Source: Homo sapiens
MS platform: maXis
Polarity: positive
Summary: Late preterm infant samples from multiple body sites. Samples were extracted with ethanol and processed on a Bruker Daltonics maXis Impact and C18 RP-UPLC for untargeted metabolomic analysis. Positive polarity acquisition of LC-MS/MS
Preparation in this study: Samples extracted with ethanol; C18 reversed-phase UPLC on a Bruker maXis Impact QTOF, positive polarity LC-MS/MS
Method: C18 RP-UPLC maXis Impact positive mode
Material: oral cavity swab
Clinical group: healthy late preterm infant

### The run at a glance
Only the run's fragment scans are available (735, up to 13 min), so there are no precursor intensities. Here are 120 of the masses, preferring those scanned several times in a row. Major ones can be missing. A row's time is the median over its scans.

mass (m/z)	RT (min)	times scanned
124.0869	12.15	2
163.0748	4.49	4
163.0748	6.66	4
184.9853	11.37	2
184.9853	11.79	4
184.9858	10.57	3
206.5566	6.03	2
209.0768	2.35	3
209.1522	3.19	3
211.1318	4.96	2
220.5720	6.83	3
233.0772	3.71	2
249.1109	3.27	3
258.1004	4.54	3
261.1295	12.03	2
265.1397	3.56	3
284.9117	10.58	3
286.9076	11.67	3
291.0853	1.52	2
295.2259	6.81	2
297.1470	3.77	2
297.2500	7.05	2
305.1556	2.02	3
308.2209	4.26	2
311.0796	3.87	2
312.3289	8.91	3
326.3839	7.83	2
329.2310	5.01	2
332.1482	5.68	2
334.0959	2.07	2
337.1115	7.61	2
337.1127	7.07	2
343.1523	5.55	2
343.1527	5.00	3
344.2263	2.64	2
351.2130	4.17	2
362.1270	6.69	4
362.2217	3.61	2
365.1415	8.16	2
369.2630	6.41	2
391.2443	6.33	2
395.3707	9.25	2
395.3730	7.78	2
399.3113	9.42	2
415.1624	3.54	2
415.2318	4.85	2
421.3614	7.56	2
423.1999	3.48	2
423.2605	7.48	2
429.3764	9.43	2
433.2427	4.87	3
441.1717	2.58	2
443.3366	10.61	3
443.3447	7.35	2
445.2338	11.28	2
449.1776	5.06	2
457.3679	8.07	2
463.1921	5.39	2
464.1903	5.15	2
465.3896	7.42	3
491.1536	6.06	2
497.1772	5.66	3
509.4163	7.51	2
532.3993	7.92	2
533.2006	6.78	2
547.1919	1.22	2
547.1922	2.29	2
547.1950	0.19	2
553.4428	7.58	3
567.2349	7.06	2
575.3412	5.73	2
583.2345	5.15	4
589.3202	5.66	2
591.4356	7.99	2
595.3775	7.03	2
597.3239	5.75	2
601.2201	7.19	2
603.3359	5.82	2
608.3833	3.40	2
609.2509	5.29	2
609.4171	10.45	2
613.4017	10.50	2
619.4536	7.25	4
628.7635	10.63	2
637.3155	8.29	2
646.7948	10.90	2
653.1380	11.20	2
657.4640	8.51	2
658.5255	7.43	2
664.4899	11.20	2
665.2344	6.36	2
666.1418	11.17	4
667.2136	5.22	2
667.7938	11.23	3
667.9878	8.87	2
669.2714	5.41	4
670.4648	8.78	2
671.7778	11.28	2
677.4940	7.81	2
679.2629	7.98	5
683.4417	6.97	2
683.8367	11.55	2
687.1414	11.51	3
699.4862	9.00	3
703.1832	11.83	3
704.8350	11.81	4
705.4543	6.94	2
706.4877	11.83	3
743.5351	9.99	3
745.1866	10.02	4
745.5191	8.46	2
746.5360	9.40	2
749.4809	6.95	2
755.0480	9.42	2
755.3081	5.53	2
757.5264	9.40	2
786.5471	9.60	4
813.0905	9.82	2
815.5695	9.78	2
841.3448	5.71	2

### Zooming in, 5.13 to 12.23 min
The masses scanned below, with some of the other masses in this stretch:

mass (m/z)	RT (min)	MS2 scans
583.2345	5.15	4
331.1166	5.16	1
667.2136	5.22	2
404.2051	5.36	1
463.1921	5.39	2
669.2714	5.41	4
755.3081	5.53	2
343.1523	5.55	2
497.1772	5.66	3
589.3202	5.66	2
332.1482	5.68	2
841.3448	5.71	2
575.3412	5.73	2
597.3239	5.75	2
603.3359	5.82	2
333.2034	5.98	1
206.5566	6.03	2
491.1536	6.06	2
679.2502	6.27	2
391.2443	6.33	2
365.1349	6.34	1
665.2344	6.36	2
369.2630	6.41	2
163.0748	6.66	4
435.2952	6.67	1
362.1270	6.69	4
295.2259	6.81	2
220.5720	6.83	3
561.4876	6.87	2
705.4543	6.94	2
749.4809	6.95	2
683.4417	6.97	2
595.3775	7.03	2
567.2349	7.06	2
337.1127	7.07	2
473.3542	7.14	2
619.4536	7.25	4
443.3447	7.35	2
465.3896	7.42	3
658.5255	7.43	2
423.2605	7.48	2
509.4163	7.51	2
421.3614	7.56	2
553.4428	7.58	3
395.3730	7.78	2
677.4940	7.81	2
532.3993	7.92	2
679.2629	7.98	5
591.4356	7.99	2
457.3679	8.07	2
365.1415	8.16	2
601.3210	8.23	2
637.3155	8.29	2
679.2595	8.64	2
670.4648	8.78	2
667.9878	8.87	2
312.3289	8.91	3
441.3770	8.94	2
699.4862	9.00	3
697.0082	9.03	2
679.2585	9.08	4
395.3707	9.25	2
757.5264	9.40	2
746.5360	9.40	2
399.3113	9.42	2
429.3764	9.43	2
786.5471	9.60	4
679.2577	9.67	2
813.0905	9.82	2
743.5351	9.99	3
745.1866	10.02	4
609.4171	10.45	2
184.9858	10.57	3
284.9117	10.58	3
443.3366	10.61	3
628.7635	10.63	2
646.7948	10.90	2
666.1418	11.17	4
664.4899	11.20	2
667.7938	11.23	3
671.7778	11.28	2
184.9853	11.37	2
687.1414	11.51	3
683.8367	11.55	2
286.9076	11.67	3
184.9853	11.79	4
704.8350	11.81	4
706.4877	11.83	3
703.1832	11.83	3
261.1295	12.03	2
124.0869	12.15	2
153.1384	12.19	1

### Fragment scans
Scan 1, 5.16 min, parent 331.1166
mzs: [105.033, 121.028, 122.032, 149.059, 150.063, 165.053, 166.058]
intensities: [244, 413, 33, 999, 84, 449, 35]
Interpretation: Ion C18H19O6+, likely [M+H]+ of C18H18O6; structure open. Likely class: Benzene and substituted derivatives.
Peak formulas, by exact mass: 165.053 C9H9O3+; 149.059 C9H9O2+; 121.028 C7H5O2+; 105.033 C7H5O+
Chance of each structure for C18H18O6 [M+H]+: O=C(OCCOCCOC(=O)c1ccc(O)cc1)c1ccccc1 (in silico) 0.17; O=C(OCCOCCOC(=O)c1ccccc1O)c1ccccc1 (in silico) 0.06; not listed 0.77

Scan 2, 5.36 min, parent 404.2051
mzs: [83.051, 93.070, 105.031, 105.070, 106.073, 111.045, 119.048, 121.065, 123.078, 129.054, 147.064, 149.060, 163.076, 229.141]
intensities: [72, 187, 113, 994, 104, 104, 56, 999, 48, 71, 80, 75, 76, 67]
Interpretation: Ion C22H30NO6+, likely [M+NH4]+ of C22H26O6; structure open.
Peak formulas, by exact mass: 229.141 C12H21O4+; 163.076 C10H11O2+; 149.060 C9H9O2+; 147.064 C6H11O4+; 129.054 C6H9O3+; 123.078 C8H11O+; 121.065 C8H9O+; 119.048 C8H7O+; 111.045 C6H7O2+; 105.070 C8H9+; 93.070 C7H9+
Chance of each structure for C22H26O6 [M+NH4]+: Cc1ccc(C2OC3COC(c4ccc(C)cc4)OC3C(C(O)CO)O2)cc1 0.46; Cc1ccc(C2OCC(C(O)C(O)C3COC(c4ccc(C)cc4)O3)O2)cc1 0.08; Cc1ccccc1C1OC2COC(c3ccccc3C)OC2C(C(O)CO)O1 0.05; Cc1ccc(C2OCC(C3OC(c4ccc(C)cc4)OC3C(O)CO)O2)cc1 0.05; not listed 0.36

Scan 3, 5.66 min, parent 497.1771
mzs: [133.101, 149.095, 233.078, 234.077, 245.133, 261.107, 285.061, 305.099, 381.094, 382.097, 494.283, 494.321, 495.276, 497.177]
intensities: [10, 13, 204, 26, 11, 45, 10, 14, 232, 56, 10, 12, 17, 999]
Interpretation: Ion C25H30NaO9+, likely [M+Na]+ of C25H30O9; structure open. Likely class: Benzene and substituted derivatives.
Peak formulas, by exact mass: 497.177 precursor; 381.094 C19H18NaO7+; 285.061 C12H13O8+; 261.107 C13H18NaO4+; 149.095 C10H13O+; 133.101 C10H13+

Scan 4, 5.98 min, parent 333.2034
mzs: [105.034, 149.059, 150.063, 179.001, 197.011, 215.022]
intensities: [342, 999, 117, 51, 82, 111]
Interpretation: Composition C18H30NaO4+; not identified further. This ion alone may not settle the call.
Peak formulas, by exact mass: 149.059 C9H9O2+; 105.034 C7H5O+

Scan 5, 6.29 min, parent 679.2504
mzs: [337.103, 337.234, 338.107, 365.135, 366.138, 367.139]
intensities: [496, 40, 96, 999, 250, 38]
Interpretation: Ion C38H40NaO10+, likely [2M+Na]+ of C19H20O5; structure open. This ion alone may not settle the call.

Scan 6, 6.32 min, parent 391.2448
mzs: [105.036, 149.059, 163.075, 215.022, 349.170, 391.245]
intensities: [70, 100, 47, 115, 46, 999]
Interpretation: Best ion formula, uncertain: C21H36NaO5+. This ion alone may not settle the call.

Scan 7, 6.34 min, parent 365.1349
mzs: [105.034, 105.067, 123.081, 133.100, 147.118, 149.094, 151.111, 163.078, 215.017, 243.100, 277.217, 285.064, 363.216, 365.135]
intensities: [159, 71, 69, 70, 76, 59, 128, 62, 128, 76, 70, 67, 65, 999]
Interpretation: Ion C20H22NaO5+, likely [M+Na]+ of C20H22O5; structure open. Likely class: Benzene and substituted derivatives. This scan alone may not settle the call.
Peak formulas, by exact mass: 365.135 precursor; 151.111 C10H15O+; 147.118 C11H15+; 123.081 C8H11O+; 105.034 C7H5O+
Chance of each structure for C20H22O5 [M+Na]+: Di(propylene glycol) dibenzoate, CC(COCC(C)OC(=O)c1ccccc1)OC(=O)c1ccccc1 0.20; 2-(2-benzoyloxypropoxy)propyl benzoate, CC(COC(=O)c1ccccc1)OCC(C)OC(=O)c1ccccc1 0.11; 3-(3-benzoyloxypropoxy)propyl benzoate, O=C(OCCCOCCCOC(=O)c1ccccc1)c1ccccc1 0.08; not listed 0.61

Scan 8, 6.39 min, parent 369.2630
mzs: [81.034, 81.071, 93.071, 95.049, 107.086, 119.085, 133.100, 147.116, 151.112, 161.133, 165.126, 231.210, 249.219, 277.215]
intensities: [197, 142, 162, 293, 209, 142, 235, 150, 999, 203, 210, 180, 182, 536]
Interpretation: Probably MG 18:3;O, C21H36O5, as [M+H]+.
Peak formulas, by exact mass: 277.215 C18H29O2+ (C3H8O3 lost); 249.219 C17H29O+; 231.210 C17H27+; 165.126 C11H17O+; 161.133 C12H17+; 151.112 C10H15O+; 147.116 C11H15+; 133.100 C10H13+; 119.085 C9H11+; 107.086 C8H11+; 95.049 C6H7O+; 93.071 C7H9+; 81.071 C6H9+; 81.034 C5H5O+

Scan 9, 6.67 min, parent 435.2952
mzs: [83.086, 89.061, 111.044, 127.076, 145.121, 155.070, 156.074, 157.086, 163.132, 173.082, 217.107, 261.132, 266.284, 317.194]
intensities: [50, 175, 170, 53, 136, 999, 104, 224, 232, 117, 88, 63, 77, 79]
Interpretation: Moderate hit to Bis[2-(2-butoxyethoxy)ethyl] hexandioate, CCCCOCCOCCOC(=O)CCCCC(=O)OCCOCCOCCCC; C22H42O8 as [M+H]+. The formula is firmer than the structure.
Peak formulas, by exact mass: 317.194 C16H29O6+; 261.132 C12H21O6+; 217.107 C10H17O5+; 173.082 C8H13O4+; 163.132 C8H19O3+; 157.086 C8H13O3+; 155.070 C8H11O3+; 145.121 C8H17O2+; 127.076 C7H11O2+; 111.044 C6H7O2+; 89.061 C4H9O2+; 83.086 C6H11+

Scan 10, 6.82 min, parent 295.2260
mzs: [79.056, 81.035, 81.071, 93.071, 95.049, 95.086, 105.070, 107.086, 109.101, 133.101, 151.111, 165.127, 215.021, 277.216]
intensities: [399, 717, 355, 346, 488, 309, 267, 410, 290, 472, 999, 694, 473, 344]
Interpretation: Tentatively the lipid FA 18:3;O (C18H30O3, [M+H]+).
Peak formulas, by exact mass: 277.216 C18H29O2+ (H2O lost); 165.127 C11H17O+; 151.111 C10H15O+; 133.101 C10H13+; 109.101 C8H13+; 107.086 C8H11+; 105.070 C8H9+; 95.086 C7H11+; 95.049 C6H7O+; 93.071 C7H9+; 81.071 C6H9+; 81.035 C5H5O+; 79.056 C6H7+

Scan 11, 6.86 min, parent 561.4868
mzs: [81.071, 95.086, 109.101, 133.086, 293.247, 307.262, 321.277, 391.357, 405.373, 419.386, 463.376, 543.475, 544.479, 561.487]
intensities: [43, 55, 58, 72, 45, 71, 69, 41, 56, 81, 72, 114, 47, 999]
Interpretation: Composition C36H65O4+; not identified further. Likely class: Fatty Acyls.
Peak formulas, by exact mass: 561.487 precursor; 543.475 C36H63O3+ (H2O lost); 463.376 C29H51O4+ (C7H14 lost); 419.386 C28H51O2+; 405.373 C27H49O2+; 391.357 C26H47O2+; 321.277 C21H37O2+; 307.262 C20H35O2+; 293.247 C19H33O2+; 109.101 C8H13+; 95.086 C7H11+; 81.071 C6H9+

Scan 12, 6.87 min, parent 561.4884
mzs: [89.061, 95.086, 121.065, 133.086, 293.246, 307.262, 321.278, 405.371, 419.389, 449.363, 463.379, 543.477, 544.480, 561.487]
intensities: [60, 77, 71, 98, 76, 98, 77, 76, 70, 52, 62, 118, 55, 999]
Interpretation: Composition C36H65O4+; not identified further. This scan alone may not settle the call.
Peak formulas, by exact mass: 561.487 precursor; 543.477 C36H63O3+ (H2O lost); 463.379 C29H51O4+ (C7H14 lost); 449.363 C28H49O4+; 419.389 C28H51O2+; 405.371 C27H49O2+; 321.278 C21H37O2+; 307.262 C20H35O2+; 293.246 C19H33O2+; 121.065 C8H9O+; 95.086 C7H11+

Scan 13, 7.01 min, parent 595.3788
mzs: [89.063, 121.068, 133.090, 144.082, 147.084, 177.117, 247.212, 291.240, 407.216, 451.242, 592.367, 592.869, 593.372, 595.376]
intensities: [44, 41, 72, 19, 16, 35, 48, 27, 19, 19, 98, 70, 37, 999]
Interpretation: Best ion formula, uncertain: C31H56NaO9+. This scan alone may not settle the call.

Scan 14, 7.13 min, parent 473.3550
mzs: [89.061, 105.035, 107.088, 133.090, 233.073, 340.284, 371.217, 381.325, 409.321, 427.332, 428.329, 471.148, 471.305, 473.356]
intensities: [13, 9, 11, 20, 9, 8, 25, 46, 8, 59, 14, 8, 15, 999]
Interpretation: Losses from the precursor: CH3NO to 428.329. Low-mass fragments fit 89.061 C4H9O2+.

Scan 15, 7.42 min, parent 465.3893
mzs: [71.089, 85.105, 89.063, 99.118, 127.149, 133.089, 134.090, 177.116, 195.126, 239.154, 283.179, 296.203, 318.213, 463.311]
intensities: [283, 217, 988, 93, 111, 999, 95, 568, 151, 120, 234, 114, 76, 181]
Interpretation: Low-mass fragments fit 127.149 C9H19+, 99.118 C7H15+.

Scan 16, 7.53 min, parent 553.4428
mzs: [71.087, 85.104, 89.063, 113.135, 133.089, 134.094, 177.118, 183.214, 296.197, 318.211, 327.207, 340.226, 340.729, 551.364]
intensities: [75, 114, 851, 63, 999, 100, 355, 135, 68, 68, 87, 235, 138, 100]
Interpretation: Best ion formula, uncertain: C28H61N2O8+. This ion alone may not settle the call. Some main peaks are unassigned, so the spectrum may be mixed.

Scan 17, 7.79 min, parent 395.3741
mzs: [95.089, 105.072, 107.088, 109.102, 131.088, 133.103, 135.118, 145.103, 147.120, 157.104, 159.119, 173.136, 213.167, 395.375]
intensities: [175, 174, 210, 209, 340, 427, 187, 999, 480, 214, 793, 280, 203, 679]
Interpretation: Low-mass fragments fit 135.118 C10H15+, 109.102 C8H13+.

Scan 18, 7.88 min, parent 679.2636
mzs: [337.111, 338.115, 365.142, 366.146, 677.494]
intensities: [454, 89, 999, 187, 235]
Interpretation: Candidate ion formulas, none certain: C33H43O15+, score 0.20.

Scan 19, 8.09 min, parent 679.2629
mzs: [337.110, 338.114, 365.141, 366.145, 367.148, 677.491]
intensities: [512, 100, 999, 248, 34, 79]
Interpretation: Candidate ion formulas, none certain: C33H43O15+, score 0.25.

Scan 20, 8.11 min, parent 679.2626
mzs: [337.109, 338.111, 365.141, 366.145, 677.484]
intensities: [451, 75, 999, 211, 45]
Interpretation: Candidate ion formulas, none certain: C33H43O15+, score 0.26.

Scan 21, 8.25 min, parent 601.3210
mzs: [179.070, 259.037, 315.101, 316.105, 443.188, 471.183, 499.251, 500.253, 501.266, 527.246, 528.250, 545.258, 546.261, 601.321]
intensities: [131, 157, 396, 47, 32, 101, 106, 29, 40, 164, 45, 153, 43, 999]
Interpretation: Losses from the precursor: C4H8 to 545.258. Candidate ion formulas, none certain: C28H50NaO12+, score 0.13.

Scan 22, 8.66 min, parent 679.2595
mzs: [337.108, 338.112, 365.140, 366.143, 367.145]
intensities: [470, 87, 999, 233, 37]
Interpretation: Candidate ion formulas, none certain: C33H43O15+, score 0.35.

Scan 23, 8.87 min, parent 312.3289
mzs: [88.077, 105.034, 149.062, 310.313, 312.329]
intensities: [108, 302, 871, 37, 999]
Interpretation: Composition C20H42NO+; not identified further. This scan alone may not settle the call.

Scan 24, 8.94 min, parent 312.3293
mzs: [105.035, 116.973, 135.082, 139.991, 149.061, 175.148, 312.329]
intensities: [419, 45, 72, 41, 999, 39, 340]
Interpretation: Best ion formula, uncertain: C20H42NO+. This scan alone may not settle the call. Some main peaks are unassigned, so the spectrum may be mixed.

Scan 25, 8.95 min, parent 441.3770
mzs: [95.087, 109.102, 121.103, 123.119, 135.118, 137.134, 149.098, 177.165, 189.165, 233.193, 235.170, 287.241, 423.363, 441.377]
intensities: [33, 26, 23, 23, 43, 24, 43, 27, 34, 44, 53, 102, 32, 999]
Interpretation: Losses from the precursor: H2O to 423.363. Low-mass fragments fit 137.134 C10H17+, 135.118 C10H15+, 121.103 C9H13+, 109.102 C8H13+, 95.087 C7H11+. Candidate ion formulas, none certain: C27H53O2S+, score 0.11.

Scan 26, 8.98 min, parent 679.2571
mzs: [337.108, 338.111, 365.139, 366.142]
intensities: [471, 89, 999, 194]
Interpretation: Candidate ion formulas, none certain: C33H43O15+, score 0.30; C31H44NaO15+, score 0.12.

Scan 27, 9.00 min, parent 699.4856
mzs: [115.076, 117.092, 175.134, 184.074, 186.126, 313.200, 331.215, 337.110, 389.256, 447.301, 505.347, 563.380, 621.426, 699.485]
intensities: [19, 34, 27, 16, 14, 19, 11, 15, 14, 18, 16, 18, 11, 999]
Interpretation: Low-mass fragments fit 117.092 C6H13O2+.

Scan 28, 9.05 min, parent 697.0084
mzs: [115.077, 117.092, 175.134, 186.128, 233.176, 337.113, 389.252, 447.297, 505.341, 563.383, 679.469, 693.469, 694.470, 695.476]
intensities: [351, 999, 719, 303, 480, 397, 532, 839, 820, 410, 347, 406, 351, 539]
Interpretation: Low-mass fragments fit 115.077 C6H11O2+.

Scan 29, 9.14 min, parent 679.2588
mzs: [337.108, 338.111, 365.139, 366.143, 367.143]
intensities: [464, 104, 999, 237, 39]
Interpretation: Candidate ion formulas, none certain: C33H43O15+, score 0.35.

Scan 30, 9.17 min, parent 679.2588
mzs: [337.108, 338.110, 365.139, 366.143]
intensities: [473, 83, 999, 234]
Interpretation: Candidate ion formulas, none certain: C33H43O15+, score 0.43; C31H44NaO15+, score 0.11.

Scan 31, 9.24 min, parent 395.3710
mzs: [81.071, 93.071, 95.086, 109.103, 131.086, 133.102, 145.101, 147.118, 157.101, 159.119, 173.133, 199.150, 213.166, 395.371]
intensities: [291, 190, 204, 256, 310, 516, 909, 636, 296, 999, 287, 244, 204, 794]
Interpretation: Ion C29H47+, likely [M+H-2H2O]+ of C29H50O2; structure open. Likely class: Steroids and steroid derivatives.
Peak formulas, by exact mass: 173.133 C13H17+; 157.101 C12H13+; 145.101 C11H13+; 133.102 C10H13+; 131.086 C10H11+; 95.086 C7H11+; 81.071 C6H9+

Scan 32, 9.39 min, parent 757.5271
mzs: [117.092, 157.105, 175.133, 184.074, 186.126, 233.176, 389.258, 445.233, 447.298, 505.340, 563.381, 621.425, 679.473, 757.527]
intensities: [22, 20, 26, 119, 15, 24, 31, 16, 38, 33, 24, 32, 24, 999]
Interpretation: Best ion formula, uncertain: C42H75N2NaO6P+. This ion alone may not settle the call.
Peak formulas, by exact mass: 757.527 precursor; 679.473 C36H69N2NaO6P+ (C6H6 lost); 117.092 C6H13O2+

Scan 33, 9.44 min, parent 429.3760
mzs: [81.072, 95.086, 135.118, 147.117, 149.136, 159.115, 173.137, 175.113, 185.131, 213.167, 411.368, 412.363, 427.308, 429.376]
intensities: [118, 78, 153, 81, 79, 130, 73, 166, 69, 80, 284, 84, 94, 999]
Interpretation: Best ion formula, uncertain: C29H49O2+.

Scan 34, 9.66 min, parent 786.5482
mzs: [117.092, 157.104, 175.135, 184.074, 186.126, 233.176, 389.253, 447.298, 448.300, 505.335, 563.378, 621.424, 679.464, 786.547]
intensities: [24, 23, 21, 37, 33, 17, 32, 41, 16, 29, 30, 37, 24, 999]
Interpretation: Best ion formula, uncertain: C44H78NNaO7P+. This ion alone may not settle the call.
Peak formulas, by exact mass: 117.092 C6H13O2+

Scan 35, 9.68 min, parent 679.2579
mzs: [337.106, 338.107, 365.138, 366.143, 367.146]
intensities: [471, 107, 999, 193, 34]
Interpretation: Candidate ion formulas, none certain: C33H43O15+, score 0.30.

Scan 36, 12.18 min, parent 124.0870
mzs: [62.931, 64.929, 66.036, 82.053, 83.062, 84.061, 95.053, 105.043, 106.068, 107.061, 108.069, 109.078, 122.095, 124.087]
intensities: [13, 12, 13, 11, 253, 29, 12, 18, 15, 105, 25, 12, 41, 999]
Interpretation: Composition C6H10N3+; not identified further.
Peak formulas, by exact mass: 124.087 precursor; 107.061 C6H7N2+ (NH3 lost); 83.062 C4H7N2+ (C2H3N lost)

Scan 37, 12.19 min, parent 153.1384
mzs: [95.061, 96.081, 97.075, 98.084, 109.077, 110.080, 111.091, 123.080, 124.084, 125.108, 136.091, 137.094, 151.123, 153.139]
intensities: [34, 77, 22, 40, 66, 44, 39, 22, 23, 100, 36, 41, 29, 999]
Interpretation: Composition C9H17N2+; not identified further. Likely class: Azepanes.
Peak formulas, by exact mass: 153.139 precursor; 125.108 C7H13N2+ (C2H4 lost); 111.091 C6H11N2+ (C3H6 lost); 109.077 C6H9N2+ (C3H8 lost); 97.075 C5H9N2+ (C4H8 lost); 96.081 C6H10N+ (C3H7N lost); 95.061 C5H7N2+ (C4H10 lost)

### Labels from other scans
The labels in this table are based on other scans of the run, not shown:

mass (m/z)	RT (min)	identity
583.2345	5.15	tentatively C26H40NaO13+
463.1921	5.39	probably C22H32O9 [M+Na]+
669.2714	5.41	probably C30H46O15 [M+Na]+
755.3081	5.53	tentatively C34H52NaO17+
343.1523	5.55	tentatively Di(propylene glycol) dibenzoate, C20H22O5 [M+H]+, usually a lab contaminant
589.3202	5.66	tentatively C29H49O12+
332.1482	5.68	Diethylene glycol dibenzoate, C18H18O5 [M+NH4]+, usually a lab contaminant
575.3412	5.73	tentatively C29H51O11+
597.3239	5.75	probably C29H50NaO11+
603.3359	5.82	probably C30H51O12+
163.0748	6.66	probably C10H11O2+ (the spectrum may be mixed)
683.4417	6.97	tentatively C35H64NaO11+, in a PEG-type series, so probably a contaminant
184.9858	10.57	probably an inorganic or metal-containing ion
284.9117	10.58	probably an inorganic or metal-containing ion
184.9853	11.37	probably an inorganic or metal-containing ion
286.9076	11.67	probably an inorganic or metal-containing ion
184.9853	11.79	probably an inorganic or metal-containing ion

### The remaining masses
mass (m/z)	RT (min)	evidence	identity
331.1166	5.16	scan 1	probably C18H18O6 [M+H]+
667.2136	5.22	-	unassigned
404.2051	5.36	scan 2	probably C22H26O6 [M+NH4]+
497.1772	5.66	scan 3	probably C25H30O9 [M+Na]+
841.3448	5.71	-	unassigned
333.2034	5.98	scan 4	probably C18H30NaO4+
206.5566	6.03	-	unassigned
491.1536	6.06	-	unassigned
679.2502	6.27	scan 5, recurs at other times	probably C19H20O5 [2M+Na]+ (perhaps background, or a peak's tail)
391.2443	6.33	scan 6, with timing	probably [M+Na]+ of the molecule that gives 369.2630 (likely MG 18:3;O)
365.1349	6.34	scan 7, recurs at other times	probably C20H22O5 [M+Na]+ (perhaps background, or a peak's tail)
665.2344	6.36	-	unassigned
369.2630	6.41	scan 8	likely MG 18:3;O, C21H36O5 [M+H]+
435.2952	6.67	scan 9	tentatively Bis[2-(2-butoxyethoxy)ethyl] hexandioate or an isomer, C22H42O8 [M+H]+, usually a lab contaminant
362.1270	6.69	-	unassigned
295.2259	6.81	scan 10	tentatively FA 18:3;O, C18H30O3 [M+H]+
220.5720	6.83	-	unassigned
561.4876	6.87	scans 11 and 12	C36H65O4+
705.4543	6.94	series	probably a PEG-type polymer or detergent, one of a series with steps of C2H4O
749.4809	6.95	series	probably a PEG-type polymer or detergent, one of a series with steps of C2H4O
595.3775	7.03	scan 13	tentatively C31H56NaO9+
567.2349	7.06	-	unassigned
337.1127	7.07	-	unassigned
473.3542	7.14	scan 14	unassigned
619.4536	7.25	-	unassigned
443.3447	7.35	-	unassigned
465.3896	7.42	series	probably a PEG-type polymer or detergent, one of a series with steps of C2H4O
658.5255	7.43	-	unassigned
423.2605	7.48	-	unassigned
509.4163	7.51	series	probably a PEG-type polymer or detergent, one of a series with steps of C2H4O
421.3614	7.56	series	probably a PEG-type polymer or detergent, one of a series with steps of C2H4O
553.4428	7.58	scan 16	tentatively C28H61N2O8+ (the spectrum may be mixed)
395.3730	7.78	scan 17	unassigned
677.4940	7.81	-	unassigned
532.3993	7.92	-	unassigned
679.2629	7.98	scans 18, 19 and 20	unassigned
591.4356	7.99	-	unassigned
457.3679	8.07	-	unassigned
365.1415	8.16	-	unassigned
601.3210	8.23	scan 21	unassigned
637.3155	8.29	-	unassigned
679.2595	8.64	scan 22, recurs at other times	unassigned (perhaps background, or a peak's tail)
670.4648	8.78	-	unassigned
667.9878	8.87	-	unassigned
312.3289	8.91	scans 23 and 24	probably C20H42NO+
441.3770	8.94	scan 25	unassigned
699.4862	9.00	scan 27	unassigned
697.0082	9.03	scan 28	unassigned
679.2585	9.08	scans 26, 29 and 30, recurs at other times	unassigned (perhaps background, or a peak's tail)
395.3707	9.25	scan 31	probably C29H50O2 [M+H-2H2O]+
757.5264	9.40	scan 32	tentatively C42H75N2NaO6P+
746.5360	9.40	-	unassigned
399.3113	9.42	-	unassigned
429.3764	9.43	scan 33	tentatively C29H49O2+
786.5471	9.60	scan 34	tentatively C44H78NNaO7P+
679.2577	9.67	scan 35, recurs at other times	unassigned (perhaps background, or a peak's tail)
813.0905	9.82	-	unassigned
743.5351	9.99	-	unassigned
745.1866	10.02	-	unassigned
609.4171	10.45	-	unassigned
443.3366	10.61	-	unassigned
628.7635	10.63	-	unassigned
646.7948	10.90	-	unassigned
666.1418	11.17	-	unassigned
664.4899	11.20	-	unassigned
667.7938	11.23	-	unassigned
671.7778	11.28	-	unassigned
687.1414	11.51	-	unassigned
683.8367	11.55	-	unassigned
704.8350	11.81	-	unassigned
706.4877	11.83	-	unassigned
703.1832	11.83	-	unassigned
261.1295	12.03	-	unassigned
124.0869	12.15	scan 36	C6H10N3+
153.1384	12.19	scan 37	C9H17N2+

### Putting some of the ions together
- At 6.41 min, 2 masses probably come from one molecule, likely MG 18:3;O (C21H36O5): 369.2630 [M+H]+ and 391.2443 [M+Na]+.